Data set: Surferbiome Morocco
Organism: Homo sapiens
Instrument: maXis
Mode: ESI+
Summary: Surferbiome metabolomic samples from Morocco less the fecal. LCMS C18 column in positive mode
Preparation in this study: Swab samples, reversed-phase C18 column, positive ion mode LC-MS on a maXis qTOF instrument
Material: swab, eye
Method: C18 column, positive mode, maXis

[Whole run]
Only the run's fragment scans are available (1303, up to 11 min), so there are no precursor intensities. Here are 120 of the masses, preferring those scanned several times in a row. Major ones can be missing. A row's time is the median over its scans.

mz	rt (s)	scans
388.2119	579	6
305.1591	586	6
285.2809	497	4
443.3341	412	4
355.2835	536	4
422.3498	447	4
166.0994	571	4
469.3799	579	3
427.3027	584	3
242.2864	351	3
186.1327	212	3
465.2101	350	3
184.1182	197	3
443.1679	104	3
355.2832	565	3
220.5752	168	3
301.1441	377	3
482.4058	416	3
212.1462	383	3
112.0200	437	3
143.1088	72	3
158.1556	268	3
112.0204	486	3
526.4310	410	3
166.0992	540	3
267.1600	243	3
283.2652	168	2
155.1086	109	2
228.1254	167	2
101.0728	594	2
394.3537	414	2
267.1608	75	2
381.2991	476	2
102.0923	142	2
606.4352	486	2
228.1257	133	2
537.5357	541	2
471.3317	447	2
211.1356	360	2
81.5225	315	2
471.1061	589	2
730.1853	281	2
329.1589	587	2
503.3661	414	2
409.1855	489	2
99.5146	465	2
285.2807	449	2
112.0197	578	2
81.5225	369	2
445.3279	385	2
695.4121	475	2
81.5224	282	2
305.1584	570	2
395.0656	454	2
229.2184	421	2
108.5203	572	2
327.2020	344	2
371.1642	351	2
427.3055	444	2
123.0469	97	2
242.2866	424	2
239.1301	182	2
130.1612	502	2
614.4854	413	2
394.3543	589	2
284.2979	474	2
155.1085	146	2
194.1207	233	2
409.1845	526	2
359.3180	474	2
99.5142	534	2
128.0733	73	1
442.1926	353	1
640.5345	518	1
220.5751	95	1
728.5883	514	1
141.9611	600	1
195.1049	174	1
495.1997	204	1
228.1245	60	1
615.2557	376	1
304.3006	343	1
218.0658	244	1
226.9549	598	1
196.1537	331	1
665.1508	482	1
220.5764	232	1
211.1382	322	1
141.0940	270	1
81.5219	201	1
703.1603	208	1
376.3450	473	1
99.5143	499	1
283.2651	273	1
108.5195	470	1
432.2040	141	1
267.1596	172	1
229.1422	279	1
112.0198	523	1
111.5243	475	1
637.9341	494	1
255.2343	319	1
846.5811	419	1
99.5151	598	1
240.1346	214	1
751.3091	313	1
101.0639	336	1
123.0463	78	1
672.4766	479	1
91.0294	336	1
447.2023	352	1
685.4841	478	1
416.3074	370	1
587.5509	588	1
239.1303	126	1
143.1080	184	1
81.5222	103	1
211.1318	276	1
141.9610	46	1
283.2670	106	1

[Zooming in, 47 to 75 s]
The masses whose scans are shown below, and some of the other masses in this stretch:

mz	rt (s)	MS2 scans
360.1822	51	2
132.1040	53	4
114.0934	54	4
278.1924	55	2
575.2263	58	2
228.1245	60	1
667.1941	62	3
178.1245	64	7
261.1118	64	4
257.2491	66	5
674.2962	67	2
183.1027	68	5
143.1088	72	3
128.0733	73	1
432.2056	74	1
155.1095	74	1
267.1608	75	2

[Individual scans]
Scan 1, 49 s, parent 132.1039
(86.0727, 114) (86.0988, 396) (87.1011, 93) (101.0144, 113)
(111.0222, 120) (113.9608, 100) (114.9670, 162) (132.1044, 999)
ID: Tentative composition C6H14NO2+.

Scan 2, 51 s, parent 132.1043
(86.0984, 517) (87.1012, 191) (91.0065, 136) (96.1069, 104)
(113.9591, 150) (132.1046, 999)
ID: Tentative composition C6H14NO2+. A better scan would help confirm this.

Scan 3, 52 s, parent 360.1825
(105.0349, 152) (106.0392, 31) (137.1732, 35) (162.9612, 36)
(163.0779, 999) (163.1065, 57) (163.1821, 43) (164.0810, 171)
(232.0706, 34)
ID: Composition C20H26NO5+; not identified further. A better scan would help confirm this. (p = 0.94)

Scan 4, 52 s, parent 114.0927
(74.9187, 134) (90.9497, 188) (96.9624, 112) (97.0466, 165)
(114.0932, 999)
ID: Composition C6H12NO+; not identified further. A better scan would help confirm this.

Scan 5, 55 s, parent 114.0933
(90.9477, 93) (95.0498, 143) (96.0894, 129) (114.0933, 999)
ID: Composition C6H12NO+; not identified further. A better scan would help confirm this.

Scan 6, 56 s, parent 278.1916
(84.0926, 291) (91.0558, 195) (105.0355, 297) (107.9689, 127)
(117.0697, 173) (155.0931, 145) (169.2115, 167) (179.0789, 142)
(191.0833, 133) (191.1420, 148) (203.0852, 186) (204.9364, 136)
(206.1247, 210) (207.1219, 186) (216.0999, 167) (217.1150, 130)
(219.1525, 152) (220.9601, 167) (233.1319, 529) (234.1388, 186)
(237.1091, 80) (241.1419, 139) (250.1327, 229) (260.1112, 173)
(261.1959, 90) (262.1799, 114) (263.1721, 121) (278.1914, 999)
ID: Peaks explained: 117.0697 C9H9+, 91.0558 C7H7+. Tentative composition C20H24N+. Some main peaks are unassigned, so the spectrum may be mixed.

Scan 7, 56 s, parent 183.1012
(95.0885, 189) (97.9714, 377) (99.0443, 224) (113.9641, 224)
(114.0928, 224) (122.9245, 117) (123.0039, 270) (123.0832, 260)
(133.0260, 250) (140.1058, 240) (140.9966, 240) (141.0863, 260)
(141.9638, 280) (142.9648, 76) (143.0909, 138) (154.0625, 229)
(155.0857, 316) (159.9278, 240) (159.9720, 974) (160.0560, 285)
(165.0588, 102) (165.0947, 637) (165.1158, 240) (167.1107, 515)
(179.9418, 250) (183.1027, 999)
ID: Tentative composition C10H15O3+. A better scan would help confirm this. Some main peaks are unassigned, so the spectrum may be mixed.

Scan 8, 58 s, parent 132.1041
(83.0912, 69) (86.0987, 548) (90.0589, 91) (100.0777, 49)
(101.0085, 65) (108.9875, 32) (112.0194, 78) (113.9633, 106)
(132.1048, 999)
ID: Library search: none. Ranked ion formulas (unconfirmed): C6H14NO2+ 0.21. Mass differences fit CH2O2 to 86.0987. By mass alone: 86.0987 C5H12N+. Often a marker: 86.0987 (leucine or isoleucine immonium); isomers are possible.

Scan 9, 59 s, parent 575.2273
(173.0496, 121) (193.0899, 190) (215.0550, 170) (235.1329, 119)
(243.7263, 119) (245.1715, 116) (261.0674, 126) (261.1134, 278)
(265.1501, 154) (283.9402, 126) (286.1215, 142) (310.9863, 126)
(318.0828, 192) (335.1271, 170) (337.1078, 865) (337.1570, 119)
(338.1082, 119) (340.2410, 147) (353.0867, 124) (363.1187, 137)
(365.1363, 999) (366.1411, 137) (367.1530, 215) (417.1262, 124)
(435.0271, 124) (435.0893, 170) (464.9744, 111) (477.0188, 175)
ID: Ion C31H36NaO9+, likely [M+Na]+ of C31H36O9; structure open. A better scan would help confirm this. (p = 0.74)

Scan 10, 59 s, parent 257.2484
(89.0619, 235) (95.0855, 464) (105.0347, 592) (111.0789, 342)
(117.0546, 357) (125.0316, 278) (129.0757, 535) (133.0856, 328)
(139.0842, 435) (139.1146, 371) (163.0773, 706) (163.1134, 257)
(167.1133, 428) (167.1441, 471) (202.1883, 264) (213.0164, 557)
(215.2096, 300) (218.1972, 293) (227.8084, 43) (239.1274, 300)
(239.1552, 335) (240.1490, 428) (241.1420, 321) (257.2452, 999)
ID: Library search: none. Formula: undetermined. By mass alone: 89.0619 C4H9O2+. Often a marker: 89.0619 (polyethylene glycol unit); isomers are possible.

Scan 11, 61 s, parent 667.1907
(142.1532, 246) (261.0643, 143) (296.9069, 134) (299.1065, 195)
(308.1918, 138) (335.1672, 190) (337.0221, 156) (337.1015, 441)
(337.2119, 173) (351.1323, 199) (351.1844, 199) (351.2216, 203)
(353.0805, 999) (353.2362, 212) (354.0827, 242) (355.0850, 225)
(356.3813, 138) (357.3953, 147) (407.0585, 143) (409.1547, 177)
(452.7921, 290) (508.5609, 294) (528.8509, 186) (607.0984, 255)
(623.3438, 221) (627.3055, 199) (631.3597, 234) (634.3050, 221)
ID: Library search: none. Ranked ion formulas (unconfirmed): C30H35O17+ 0.30.

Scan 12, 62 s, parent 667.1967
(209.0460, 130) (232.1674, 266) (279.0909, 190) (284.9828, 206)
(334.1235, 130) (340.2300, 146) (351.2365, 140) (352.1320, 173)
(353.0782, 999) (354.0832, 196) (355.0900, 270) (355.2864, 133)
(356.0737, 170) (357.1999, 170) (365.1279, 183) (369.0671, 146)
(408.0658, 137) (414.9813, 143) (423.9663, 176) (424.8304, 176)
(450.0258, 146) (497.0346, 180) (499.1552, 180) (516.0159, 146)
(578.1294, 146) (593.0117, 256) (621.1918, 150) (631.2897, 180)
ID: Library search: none. Ranked ion formulas (unconfirmed): C24H35N4O18+ 0.08. Mass differences fit CH2O2 to 621.1918.

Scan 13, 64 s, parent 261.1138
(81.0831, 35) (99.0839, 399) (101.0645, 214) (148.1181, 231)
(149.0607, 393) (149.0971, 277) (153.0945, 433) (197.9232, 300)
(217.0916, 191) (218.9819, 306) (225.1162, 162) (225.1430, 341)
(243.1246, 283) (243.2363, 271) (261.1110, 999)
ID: Tentative composition C13H18NaO4+. Another ion of the same compound would help confirm this. Some main peaks are unassigned, so the spectrum may be mixed.

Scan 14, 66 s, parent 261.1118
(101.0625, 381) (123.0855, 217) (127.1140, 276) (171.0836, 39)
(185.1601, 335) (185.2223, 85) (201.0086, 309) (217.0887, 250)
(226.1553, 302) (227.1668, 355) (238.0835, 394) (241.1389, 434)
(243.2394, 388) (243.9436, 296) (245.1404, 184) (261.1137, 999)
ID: Tentative composition C13H18NaO4+. Another ion of the same compound would help confirm this. Some main peaks are unassigned, so the spectrum may be mixed.

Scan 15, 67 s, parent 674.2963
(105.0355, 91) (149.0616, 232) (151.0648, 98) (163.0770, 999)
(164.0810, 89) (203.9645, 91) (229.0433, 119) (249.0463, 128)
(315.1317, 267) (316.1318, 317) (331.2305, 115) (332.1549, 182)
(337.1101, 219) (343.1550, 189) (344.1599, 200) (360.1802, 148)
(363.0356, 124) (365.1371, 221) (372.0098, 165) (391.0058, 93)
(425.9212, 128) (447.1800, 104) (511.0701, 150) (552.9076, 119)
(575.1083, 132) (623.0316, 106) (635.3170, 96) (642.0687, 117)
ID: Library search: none. Ranked ion formulas (unconfirmed): C31H49NO13P+ 0.12.

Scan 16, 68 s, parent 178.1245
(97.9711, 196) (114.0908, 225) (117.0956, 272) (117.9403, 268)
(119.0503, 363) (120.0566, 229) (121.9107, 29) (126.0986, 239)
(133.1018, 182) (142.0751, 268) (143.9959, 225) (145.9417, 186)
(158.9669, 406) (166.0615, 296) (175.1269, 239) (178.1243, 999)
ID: Tentative composition C11H16NO+. A better scan would help confirm this.

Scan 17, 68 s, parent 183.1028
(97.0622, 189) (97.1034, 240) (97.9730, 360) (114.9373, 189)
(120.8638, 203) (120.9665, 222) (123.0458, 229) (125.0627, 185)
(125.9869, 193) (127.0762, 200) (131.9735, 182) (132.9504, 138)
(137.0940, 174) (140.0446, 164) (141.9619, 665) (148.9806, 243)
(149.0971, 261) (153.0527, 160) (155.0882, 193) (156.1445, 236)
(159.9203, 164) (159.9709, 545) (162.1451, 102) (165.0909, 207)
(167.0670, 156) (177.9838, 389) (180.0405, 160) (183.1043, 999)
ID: Tentative composition C10H15O3+. Some main peaks are unassigned, so the spectrum may be mixed.

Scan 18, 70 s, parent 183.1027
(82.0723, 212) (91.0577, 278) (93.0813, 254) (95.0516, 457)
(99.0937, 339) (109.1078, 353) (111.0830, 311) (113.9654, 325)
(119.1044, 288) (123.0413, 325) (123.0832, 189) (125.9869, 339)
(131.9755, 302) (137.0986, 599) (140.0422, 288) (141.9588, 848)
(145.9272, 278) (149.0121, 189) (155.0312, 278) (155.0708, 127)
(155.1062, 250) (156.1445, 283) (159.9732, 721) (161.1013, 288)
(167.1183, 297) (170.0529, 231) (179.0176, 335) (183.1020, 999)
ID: Fragments: 137.0986 C9H13O+, 123.0832 C8H11O+, 111.0830 C7H11O+, 95.0516 C6H7O+. Tentative composition C10H15O3+. Some main peaks are unassigned, so the spectrum may be mixed.

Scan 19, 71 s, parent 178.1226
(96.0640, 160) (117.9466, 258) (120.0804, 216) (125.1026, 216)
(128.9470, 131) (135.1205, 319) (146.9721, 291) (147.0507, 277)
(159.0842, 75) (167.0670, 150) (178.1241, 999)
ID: Tentative composition C11H16NO+. A better scan would help confirm this. Some main peaks are unassigned, so the spectrum may be mixed.

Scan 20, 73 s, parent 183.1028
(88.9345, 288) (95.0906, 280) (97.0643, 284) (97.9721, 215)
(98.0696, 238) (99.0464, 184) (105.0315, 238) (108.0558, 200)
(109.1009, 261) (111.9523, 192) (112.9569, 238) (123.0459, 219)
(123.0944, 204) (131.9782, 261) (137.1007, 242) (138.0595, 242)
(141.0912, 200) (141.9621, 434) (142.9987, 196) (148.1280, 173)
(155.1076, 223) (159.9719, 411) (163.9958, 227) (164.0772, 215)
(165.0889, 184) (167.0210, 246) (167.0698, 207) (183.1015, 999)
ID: Tentative composition C10H15O3+. Some main peaks are unassigned, so the spectrum may be mixed.

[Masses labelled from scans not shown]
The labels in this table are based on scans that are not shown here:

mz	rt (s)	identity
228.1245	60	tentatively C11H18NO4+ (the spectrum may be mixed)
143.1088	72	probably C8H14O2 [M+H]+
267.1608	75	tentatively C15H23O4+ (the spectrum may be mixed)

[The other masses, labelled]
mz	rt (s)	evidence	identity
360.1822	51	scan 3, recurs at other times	probably C20H26NO5+ (perhaps background, or a peak's tail)
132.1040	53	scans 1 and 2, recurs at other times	tentatively C6H14NO2+ (perhaps background, or a peak's tail)
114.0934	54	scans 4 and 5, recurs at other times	probably C6H12NO+ (perhaps background, or a peak's tail)
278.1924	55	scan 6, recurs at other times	tentatively C20H24N+ (the spectrum may be mixed) (perhaps background, or a peak's tail)
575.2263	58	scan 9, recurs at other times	probably C31H36O9 [M+Na]+ (perhaps background, or a peak's tail)
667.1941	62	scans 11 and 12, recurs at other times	unknown (perhaps background, or a peak's tail)
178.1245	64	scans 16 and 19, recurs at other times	tentatively C11H16NO+ (perhaps background, or a peak's tail)
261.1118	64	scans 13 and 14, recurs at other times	tentatively C13H18NaO4+ (the spectrum may be mixed) (perhaps background, or a peak's tail)
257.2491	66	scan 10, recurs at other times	unknown (perhaps background, or a peak's tail)
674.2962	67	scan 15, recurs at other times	unknown (perhaps background, or a peak's tail)
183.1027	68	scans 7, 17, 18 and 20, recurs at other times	tentatively C10H15O3+ (the spectrum may be mixed) (perhaps background, or a peak's tail)
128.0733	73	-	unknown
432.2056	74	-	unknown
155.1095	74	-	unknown